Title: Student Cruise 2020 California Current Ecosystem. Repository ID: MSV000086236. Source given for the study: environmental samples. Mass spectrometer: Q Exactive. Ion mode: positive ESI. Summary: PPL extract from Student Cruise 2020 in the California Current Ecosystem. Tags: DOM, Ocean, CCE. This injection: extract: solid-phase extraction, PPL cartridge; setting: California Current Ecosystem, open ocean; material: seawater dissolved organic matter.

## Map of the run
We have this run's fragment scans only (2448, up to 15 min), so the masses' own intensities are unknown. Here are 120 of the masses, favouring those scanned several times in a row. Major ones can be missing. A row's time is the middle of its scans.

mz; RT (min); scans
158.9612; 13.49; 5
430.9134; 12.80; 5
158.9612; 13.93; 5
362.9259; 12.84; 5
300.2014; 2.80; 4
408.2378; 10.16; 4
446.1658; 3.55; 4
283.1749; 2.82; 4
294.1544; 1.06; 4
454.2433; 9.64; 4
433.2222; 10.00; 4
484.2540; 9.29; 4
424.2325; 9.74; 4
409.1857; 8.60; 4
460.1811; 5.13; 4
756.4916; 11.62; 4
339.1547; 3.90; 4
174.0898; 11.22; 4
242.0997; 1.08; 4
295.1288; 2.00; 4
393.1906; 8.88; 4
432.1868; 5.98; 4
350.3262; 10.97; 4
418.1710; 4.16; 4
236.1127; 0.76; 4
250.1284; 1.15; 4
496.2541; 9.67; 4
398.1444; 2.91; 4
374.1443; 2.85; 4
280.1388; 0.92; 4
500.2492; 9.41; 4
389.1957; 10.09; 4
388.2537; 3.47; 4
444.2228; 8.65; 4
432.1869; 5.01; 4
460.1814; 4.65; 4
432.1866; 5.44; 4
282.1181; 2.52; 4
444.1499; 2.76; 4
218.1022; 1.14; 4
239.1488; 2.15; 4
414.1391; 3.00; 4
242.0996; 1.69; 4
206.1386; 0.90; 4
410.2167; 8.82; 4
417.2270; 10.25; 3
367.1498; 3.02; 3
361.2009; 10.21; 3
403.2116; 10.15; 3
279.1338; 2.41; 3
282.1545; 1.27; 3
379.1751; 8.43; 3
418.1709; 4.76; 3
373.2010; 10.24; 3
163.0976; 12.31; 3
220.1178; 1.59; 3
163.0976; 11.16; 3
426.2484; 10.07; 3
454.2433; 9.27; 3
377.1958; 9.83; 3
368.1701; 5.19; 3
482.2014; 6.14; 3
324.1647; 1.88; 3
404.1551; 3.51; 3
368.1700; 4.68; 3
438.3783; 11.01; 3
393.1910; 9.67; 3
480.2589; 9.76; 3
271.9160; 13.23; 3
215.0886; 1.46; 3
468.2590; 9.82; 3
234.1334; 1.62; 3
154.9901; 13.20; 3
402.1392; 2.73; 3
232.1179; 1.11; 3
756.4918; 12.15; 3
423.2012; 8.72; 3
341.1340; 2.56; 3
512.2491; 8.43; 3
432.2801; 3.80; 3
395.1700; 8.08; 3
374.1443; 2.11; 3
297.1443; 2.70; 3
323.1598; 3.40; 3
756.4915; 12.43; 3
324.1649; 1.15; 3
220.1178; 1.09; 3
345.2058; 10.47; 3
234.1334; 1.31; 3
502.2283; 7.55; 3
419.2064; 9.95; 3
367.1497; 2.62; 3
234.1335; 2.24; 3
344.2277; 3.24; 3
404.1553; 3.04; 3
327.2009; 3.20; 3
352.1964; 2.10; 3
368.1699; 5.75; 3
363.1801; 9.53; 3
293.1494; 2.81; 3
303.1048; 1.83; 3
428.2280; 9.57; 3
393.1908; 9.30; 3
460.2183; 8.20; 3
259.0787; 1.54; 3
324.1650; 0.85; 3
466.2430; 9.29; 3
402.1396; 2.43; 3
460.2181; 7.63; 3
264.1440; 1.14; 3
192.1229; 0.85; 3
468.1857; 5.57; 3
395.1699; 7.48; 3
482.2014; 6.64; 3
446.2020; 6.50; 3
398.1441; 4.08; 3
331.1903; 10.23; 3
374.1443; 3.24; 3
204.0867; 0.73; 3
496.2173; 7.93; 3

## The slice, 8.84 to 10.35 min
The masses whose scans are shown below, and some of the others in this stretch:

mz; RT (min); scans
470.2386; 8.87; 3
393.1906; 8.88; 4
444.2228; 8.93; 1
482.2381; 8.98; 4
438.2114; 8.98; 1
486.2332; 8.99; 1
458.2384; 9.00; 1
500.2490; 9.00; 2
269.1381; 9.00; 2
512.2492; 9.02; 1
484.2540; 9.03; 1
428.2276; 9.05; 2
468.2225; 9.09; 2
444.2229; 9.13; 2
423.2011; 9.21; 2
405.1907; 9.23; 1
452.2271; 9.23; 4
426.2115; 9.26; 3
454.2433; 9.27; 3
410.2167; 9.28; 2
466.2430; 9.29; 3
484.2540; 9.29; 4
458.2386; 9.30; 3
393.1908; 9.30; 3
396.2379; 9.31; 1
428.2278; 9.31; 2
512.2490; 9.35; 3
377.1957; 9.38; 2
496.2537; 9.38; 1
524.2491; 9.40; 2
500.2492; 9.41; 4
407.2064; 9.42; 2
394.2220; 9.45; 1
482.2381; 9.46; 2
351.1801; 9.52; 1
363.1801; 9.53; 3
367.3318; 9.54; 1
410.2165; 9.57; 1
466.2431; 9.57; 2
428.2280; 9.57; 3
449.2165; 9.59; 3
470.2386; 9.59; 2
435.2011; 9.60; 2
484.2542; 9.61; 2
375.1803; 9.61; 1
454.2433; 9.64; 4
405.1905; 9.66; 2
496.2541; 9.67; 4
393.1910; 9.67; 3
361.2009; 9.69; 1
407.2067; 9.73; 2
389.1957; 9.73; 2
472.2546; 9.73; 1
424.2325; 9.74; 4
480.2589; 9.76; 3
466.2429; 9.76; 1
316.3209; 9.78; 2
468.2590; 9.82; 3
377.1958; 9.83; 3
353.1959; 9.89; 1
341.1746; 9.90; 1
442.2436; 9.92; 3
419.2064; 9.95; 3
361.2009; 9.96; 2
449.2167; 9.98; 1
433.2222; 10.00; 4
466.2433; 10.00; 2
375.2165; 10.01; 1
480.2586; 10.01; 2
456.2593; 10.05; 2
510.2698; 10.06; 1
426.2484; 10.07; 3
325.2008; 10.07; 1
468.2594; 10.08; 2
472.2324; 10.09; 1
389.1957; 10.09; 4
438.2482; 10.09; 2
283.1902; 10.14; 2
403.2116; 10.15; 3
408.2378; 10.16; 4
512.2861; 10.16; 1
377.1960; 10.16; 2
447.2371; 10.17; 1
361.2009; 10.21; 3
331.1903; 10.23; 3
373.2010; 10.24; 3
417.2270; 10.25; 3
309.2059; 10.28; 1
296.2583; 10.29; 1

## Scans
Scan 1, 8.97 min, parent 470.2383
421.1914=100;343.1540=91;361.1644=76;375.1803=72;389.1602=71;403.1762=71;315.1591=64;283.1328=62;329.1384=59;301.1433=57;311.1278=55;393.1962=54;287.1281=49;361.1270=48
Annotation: C23H36NO9+; most likely C23H32O9 as [M+NH4]+. No structure assigned.

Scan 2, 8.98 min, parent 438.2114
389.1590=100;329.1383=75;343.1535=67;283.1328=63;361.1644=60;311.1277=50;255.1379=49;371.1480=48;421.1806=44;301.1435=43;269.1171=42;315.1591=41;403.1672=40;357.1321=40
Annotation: C22H32NO8+; most likely C22H28O8 as [M+NH4]+. No structure assigned.

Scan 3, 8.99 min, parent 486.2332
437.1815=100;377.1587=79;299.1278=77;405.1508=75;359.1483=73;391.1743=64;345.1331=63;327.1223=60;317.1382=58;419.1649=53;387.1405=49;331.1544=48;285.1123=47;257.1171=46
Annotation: The ion is C23H36NO10+.

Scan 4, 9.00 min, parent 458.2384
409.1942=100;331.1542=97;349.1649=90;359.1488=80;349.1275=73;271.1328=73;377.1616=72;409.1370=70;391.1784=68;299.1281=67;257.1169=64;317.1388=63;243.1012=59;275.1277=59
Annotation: C22H36NO9+; most likely C22H32O9 as [M+NH4]+. No structure assigned. Some main peaks are unassigned, so the spectrum may be mixed.

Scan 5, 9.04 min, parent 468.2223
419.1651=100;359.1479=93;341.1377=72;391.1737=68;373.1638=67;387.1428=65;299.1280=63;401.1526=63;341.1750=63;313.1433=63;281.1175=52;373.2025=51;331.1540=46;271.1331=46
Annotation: The ion is C23H34NO9+.

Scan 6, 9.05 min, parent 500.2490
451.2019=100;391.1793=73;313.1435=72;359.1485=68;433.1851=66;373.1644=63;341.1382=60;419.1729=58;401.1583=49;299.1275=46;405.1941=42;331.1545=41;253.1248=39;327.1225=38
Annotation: Best ion formula, uncertain: C24H38NO10+. Some main peaks are unassigned, so the spectrum may be mixed.

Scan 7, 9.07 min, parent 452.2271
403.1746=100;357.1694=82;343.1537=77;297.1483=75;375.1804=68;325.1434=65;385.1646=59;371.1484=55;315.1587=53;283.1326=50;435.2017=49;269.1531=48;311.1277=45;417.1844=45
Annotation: C23H34NO8+; most likely C23H30O8 as [M+NH4]+. No structure assigned.

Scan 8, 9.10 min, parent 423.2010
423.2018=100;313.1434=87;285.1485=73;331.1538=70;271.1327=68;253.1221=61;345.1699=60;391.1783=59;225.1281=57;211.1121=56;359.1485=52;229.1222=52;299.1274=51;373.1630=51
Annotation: C22H31O8+; most likely C22H30O8 as [M+H]+. No structure assigned.
Peak formulas, by exact mass: 423.2018 = C22H31O8+ (precursor); 345.1699 = C20H25O5+; 331.1538 = C19H23O5+; 313.1434 = C19H21O4+; 285.1485 = C18H21O3+; 271.1327 = C17H19O3+; 229.1222 = C15H17O2+; 225.1281 = C16H17O+; 211.1121 = C15H15O+

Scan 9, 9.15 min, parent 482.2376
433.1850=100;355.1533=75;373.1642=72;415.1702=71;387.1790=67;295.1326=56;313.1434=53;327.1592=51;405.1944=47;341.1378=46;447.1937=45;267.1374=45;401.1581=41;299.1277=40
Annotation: C24H36NO9+; most likely C24H32O9 as [M+NH4]+. No structure assigned.

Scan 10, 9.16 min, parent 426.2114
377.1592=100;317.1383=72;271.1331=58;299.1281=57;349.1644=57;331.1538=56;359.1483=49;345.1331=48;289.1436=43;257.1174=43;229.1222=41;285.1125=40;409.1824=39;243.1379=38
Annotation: C21H32NO8+; most likely C21H28O8 as [M+NH4]+. No structure assigned.
Peak formulas, by exact mass: 349.1644 = C19H25O6+; 345.1331 = C19H21O6+; 331.1538 = C19H23O5+; 317.1383 = C18H21O5+; 299.1281 = C18H19O4+; 289.1436 = C17H21O4+; 243.1379 = C16H19O2+; 229.1222 = C15H17O2+

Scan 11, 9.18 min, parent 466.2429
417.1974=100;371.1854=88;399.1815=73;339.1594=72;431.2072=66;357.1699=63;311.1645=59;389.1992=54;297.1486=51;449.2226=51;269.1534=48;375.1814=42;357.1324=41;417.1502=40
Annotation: C24H36NO8+; most likely C24H32O8 as [M+NH4]+. No structure assigned.

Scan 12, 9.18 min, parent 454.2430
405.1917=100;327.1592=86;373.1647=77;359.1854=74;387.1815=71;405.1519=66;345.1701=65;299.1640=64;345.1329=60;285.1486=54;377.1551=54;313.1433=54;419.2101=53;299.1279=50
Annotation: C23H36NO8+; most likely C23H32O8 as [M+NH4]+. No structure assigned.

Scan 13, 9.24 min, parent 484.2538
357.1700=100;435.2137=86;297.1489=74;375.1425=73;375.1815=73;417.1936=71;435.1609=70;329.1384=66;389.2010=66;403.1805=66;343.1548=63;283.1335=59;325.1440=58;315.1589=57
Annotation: Best ion formula, uncertain: C24H38NO9+. A better scan would help confirm this. Some main peaks are unassigned, so the spectrum may be mixed.

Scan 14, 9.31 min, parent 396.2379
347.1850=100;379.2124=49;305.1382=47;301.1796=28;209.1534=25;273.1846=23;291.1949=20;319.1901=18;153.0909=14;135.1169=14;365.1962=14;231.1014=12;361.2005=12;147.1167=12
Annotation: C21H34NO6+; most likely C21H30O6 as [M+NH4]+. No structure assigned.

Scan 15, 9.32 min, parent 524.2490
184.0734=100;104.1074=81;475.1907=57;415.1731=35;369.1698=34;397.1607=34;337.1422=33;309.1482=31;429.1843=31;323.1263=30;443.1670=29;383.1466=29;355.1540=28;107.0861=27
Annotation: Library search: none. No confident formula. By mass alone: 107.0861 C8H11+, 104.1074 C5H14NO+. Possible markers: 104.1074 (choline).

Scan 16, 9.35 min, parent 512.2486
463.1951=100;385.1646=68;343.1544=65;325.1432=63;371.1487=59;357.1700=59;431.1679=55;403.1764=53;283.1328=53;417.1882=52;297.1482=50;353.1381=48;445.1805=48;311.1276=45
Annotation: Best ion formula, uncertain: C25H38NO10+. A better scan would help confirm this.

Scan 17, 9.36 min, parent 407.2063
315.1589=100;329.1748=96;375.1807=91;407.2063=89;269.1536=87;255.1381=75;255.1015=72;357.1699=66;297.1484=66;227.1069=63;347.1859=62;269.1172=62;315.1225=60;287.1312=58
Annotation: C22H31O7+; most likely C22H30O7 as [M+H]+. No structure assigned.
Peak formulas, by exact mass: 407.2063 = C22H31O7+ (precursor); 375.1807 = C21H27O6+; 357.1699 = C21H25O5+; 347.1859 = C20H27O5+; 329.1748 = C20H25O4+; 297.1484 = C19H21O3+; 269.1536 = C18H21O2+; 255.1381 = C17H19O2+; 227.1069 = C15H15O2+

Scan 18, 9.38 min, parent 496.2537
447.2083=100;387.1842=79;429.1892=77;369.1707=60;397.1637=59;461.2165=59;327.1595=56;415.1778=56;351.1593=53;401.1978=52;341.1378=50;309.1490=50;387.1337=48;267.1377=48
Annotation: C25H38NO9+; most likely C25H34O9 as [M+NH4]+. No structure assigned.

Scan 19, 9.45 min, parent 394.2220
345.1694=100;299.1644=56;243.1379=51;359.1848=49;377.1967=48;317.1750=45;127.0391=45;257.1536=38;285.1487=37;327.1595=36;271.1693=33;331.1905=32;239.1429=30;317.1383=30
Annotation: C21H32NO6+; most likely C21H28O6 as [M+NH4]+. No structure assigned.
Peak formulas, by exact mass: 377.1967 = C21H29O6+; 331.1905 = C20H27O4+; 327.1595 = C20H23O4+; 317.1750 = C19H25O4+; 317.1383 = C18H21O5+; 299.1644 = C19H23O3+; 285.1487 = C18H21O3+; 271.1693 = C18H23O2+; 257.1536 = C17H21O2+; 243.1379 = C16H19O2+; 127.0391 = C6H7O3+

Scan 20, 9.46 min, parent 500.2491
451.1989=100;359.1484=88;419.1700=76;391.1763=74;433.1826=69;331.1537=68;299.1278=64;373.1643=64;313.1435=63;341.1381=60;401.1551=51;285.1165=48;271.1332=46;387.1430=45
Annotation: C24H38NO10+; most likely C24H34O10 as [M+NH4]+. No structure assigned.

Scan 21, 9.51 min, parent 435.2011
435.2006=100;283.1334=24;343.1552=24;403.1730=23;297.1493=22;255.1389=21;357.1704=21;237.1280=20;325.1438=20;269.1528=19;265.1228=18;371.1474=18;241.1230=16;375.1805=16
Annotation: C23H31O8+; most likely C23H30O8 as [M+H]+. No structure assigned.
Peak formulas, by exact mass: 435.2006 = C23H31O8+ (precursor); 375.1805 = C21H27O6+; 357.1704 = C21H25O5+; 343.1552 = C20H23O5+; 325.1438 = C20H21O4+; 297.1493 = C19H21O3+; 283.1334 = C18H19O3+; 255.1389 = C17H19O2+; 241.1230 = C16H17O2+; 237.1280 = C17H17O+

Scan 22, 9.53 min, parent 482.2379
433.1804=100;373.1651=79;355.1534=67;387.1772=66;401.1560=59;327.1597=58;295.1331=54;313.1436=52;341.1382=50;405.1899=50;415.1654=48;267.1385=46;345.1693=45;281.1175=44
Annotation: C24H36NO9+; most likely C24H32O9 as [M+NH4]+. No structure assigned.

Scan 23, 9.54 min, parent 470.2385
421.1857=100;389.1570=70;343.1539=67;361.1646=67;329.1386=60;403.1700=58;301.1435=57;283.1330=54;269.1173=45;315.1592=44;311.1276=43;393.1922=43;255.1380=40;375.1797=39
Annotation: C23H36NO9+; most likely C23H32O9 as [M+NH4]+. No structure assigned.

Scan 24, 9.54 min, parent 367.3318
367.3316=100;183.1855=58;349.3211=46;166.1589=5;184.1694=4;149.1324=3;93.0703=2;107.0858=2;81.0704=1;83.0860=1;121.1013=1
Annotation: Likely 1,13-diazacyclotetracosane-2,14-dione, O=C1CCCCCCCCCCNC(=O)CCCCCCCCCCN1 (C22H42N2O2, [M+H]+). Class: Lactams.
Structure candidates for C22H42N2O2 [M+H]+, most likely first: 1,13-diazacyclotetracosane-2,14-dione, O=C1CCCCCCCCCCNC(=O)CCCCCCCCCCN1: 0.77; other: 0.23
Peak formulas, by exact mass: 367.3316 = C22H43N2O2+ (precursor); 184.1694 = C11H22NO+; 183.1855 = C11H23N2+; 166.1589 = C11H20N+; 149.1324 = C11H17+

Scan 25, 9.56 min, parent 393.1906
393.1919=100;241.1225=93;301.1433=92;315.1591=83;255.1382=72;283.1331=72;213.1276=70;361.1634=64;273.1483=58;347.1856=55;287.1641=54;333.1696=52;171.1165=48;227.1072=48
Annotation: C21H29O7+; most likely C21H28O7 as [M+H]+. No structure assigned.
Peak formulas, by exact mass: 393.1919 = C21H29O7+ (precursor); 347.1856 = C20H27O5+; 333.1696 = C19H25O5+; 315.1591 = C19H23O4+; 301.1433 = C18H21O4+; 287.1641 = C18H23O3+; 283.1331 = C18H19O3+; 273.1483 = C17H21O3+; 255.1382 = C17H19O2+; 241.1225 = C16H17O2+; 227.1072 = C15H15O2+; 213.1276 = C15H17O+; 171.1165 = C13H15+

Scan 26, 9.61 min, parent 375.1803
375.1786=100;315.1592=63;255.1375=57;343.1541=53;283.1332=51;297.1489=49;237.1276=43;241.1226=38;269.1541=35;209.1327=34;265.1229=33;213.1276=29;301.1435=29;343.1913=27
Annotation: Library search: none. No confident formula. Losses from the precursor: C6H10O5 to 213.1276.

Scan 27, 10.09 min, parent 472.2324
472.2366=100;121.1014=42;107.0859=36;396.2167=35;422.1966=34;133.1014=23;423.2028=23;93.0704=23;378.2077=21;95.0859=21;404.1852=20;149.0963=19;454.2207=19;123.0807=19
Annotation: Best ion formula, uncertain: C26H34NO7+.
Peak formulas, by exact mass: 472.2366 = C26H34NO7+ (precursor); 422.1966 = C25H28NO5+; 404.1852 = C22H28O7+•; 396.2167 = C24H30NO4+; 378.2077 = C24H28NO3+; 149.0963 = C10H13O+; 133.1014 = C10H13+; 123.0807 = C8H11O+; 121.1014 = C9H13+; 107.0859 = C8H11+; 95.0859 = C7H11+; 93.0704 = C7H9+

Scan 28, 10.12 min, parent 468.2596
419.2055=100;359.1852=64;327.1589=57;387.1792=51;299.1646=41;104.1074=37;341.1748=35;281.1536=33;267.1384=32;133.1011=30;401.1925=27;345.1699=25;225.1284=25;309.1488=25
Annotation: The ion is C24H38NO8+.
Peak formulas, by exact mass: 359.1852 = C21H27O5+; 341.1748 = C21H25O4+; 225.1284 = C16H17O+; 133.1011 = C10H13+

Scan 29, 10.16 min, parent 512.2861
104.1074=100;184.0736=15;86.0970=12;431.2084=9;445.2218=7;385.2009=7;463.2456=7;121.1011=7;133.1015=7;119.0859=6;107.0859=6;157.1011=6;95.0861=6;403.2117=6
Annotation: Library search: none. Formula candidates: C26H42NO9+, score 0.23. By mass alone: 157.1011 C12H13+, 133.1015 C10H13+, 121.1011 C9H13+, 119.0859 C9H11+, 107.0859 C8H11+, 104.1074 C5H14NO+, 95.0861 C7H11+, 86.0970 C5H12N+. Possible markers: 104.1074 (choline).

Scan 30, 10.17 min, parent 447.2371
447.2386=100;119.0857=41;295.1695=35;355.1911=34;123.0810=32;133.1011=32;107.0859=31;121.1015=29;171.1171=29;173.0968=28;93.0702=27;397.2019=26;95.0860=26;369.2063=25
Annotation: The ion is C25H35O7+.
Peak formulas, by exact mass: 447.2386 = C25H35O7+ (precursor); 397.2019 = C24H29O5+; 369.2063 = C23H29O4+; 355.1911 = C22H27O4+; 295.1695 = C20H23O2+; 173.0968 = C12H13O+; 171.1171 = C13H15+; 133.1011 = C10H13+; 123.0810 = C8H11O+; 121.1015 = C9H13+; 119.0857 = C9H11+; 107.0859 = C8H11+; 95.0860 = C7H11+; 93.0702 = C7H9+

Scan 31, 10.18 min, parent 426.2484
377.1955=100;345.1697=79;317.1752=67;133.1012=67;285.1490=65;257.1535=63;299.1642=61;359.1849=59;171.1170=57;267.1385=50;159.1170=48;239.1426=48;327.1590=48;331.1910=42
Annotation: C22H36NO7+; most likely C22H32O7 as [M+NH4]+. No structure assigned.
Peak formulas, by exact mass: 345.1697 = C20H25O5+; 331.1910 = C20H27O4+; 327.1590 = C20H23O4+; 317.1752 = C19H25O4+; 299.1642 = C19H23O3+; 171.1170 = C13H15+; 159.1170 = C12H15+; 133.1012 = C10H13+

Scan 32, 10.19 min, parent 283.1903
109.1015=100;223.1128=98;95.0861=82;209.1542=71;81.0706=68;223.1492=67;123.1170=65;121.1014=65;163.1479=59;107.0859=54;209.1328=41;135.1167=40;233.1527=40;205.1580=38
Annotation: C16H27O4+; most likely C16H26O4 as [M+H]+. No structure assigned.
Peak formulas, by exact mass: 209.1542 = C13H21O2+; 163.1479 = C12H19+; 135.1167 = C10H15+; 123.1170 = C9H15+; 121.1014 = C9H13+; 109.1015 = C8H13+; 107.0859 = C8H11+; 95.0861 = C7H11+; 81.0706 = C6H9+

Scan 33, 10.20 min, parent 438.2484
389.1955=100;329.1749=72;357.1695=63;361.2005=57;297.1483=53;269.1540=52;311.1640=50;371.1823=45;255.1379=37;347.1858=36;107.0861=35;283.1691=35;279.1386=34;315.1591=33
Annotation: C23H36NO7+; most likely C23H32O7 as [M+NH4]+. No structure assigned.
Peak formulas, by exact mass: 357.1695 = C21H25O5+; 347.1858 = C20H27O5+; 329.1749 = C20H25O4+; 311.1640 = C20H23O3+; 107.0861 = C8H11+

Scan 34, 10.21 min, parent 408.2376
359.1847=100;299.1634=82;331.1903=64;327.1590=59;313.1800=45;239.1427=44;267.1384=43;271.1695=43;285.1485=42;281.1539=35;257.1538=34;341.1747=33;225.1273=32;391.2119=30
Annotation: C22H34NO6+; most likely C22H30O6 as [M+NH4]+. No structure assigned.
Structure candidates for C22H30O6 [M+NH4]+, most likely first: COC(=O)C(=CC1=C(C(=O)OC)C23CCCC(C)(C)C2CC1OC3=O)C(C)C: 0.10; other: 0.90
Peak formulas, by exact mass: 391.2119 = C22H31O6+; 341.1747 = C21H25O4+; 331.1903 = C20H27O4+; 327.1590 = C20H23O4+; 313.1800 = C20H25O3+; 281.1539 = C19H21O2+; 271.1695 = C18H23O2+; 257.1538 = C17H21O2+

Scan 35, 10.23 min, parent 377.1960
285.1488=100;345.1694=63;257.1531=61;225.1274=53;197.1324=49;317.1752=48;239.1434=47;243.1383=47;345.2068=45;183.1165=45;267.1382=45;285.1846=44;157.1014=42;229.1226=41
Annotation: C21H29O6+; most likely C21H28O6 as [M+H]+. No structure assigned. Class: Prenol lipids.
Peak formulas, by exact mass: 317.1752 = C19H25O4+; 285.1488 = C18H21O3+; 267.1382 = C18H19O2+; 243.1383 = C16H19O2+; 239.1434 = C17H19O+; 229.1226 = C15H17O2+; 225.1274 = C16H17O+; 197.1324 = C15H17+; 183.1165 = C14H15+; 157.1014 = C12H13+

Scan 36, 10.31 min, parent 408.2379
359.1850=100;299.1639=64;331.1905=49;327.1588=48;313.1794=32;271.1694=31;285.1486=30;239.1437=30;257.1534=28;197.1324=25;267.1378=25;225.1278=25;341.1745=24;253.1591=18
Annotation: C22H34NO6+; most likely C22H30O6 as [M+NH4]+. No structure assigned.

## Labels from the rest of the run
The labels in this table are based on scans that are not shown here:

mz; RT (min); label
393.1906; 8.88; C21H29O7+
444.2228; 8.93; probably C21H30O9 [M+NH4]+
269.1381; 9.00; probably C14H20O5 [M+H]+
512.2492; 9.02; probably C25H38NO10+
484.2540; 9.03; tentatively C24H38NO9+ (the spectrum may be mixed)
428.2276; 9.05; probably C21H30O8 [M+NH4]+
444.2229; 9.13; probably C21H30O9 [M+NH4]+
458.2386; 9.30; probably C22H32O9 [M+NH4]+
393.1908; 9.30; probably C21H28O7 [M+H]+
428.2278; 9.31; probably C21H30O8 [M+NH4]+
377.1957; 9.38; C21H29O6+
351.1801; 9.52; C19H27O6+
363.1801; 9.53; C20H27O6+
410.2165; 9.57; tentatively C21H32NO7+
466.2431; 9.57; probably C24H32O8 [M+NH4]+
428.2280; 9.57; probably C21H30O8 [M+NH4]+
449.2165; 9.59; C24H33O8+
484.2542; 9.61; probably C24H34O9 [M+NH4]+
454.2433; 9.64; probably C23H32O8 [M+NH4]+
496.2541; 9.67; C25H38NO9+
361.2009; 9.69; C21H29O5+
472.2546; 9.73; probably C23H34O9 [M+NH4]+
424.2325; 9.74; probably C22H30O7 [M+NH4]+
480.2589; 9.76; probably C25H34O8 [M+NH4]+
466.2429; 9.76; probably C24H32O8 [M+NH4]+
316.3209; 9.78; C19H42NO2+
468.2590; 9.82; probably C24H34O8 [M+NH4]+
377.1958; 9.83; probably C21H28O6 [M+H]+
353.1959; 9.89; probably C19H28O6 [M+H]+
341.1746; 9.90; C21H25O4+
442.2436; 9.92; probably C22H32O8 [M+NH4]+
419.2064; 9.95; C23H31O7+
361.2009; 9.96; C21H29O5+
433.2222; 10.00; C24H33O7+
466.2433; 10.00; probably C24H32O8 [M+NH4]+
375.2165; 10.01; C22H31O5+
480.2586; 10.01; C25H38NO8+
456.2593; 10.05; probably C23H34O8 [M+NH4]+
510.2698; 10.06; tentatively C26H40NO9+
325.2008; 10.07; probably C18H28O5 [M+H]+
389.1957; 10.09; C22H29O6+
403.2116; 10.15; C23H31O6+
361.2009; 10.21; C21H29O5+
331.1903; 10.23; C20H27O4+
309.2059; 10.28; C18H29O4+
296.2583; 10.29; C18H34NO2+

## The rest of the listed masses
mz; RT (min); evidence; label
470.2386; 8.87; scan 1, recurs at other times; probably C23H32O9 [M+NH4]+ (perhaps background, or a peak's tail)
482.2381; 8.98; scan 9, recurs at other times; probably C24H32O9 [M+NH4]+ (perhaps background, or a peak's tail)
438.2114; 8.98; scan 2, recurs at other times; probably C22H28O8 [M+NH4]+ (perhaps background, or a peak's tail)
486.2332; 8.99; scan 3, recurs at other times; probably C23H36NO10+ (perhaps background, or a peak's tail)
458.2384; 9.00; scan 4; probably C22H32O9 [M+NH4]+ (the spectrum may be mixed)
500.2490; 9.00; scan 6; tentatively C24H38NO10+ (the spectrum may be mixed)
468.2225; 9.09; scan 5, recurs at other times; probably C23H34NO9+ (perhaps background, or a peak's tail)
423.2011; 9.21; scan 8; probably C22H30O8 [M+H]+
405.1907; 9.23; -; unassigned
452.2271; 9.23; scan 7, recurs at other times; probably C23H30O8 [M+NH4]+ (perhaps background, or a peak's tail)
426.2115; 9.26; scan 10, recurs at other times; probably C21H28O8 [M+NH4]+ (perhaps background, or a peak's tail)
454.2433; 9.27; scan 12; probably C23H32O8 [M+NH4]+
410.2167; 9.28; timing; probably [M+NH4]+ of the molecule that gives 393.1908 (C21H28O7)
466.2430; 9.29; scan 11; probably C24H32O8 [M+NH4]+
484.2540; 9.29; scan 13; tentatively C24H38NO9+ (the spectrum may be mixed)
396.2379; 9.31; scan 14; probably C21H30O6 [M+NH4]+
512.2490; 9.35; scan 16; tentatively C25H38NO10+
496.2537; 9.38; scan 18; probably C25H34O9 [M+NH4]+
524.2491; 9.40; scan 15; unassigned
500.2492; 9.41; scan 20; probably C24H34O10 [M+NH4]+
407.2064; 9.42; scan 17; probably C22H30O7 [M+H]+
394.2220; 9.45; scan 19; probably C21H28O6 [M+NH4]+
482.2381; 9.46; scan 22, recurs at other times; probably C24H32O9 [M+NH4]+ (perhaps background, or a peak's tail)
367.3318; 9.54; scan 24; likely 1,13-diazacyclotetracosane-2,14-dione, C22H42N2O2 [M+H]+, usually a lab contaminant
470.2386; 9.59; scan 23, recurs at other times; probably C23H32O9 [M+NH4]+ (perhaps background, or a peak's tail)
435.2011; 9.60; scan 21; probably C23H30O8 [M+H]+
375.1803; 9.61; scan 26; unassigned
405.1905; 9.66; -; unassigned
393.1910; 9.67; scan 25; probably C21H28O7 [M+H]+
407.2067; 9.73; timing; probably [M+H]+ of the molecule that gives 424.2325 (C22H30O7)
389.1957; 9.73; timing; probably [M+H-H2O]+ of the molecule that gives 424.2325 (C22H30O7)
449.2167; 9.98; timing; probably [M+H]+ of the molecule that gives 466.2433 (C24H32O8)
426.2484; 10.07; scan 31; probably C22H32O7 [M+NH4]+
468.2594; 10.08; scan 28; C24H38NO8+
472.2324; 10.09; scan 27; tentatively C26H34NO7+
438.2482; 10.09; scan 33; probably C23H32O7 [M+NH4]+
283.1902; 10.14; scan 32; probably C16H26O4 [M+H]+
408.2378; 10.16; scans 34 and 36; probably C22H30O6 [M+NH4]+
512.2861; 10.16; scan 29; unassigned
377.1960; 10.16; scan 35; probably C21H28O6 [M+H]+
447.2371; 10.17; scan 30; C25H35O7+
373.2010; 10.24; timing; probably [M+H-H2O]+ of the molecule that gives 408.2378 (C22H30O6)
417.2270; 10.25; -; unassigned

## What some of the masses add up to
- At 9.30 min, 2 masses probably come from one molecule, C21H28O7: 393.1908 [M+H]+ and 410.2167 [M+NH4]+.
- At 9.74 min, 3 masses probably come from one molecule, C22H30O7: 424.2325 [M+NH4]+, 407.2067 [M+H]+ and 389.1957 [M+H-H2O]+.
- At 10.00 min, 2 masses probably come from one molecule, C24H32O8: 466.2433 [M+NH4]+ and 449.2167 [M+H]+.
- At 10.16 min, 2 masses probably come from one molecule, C22H30O6: 408.2378 [M+NH4]+ and 373.2010 [M+H-H2O]+.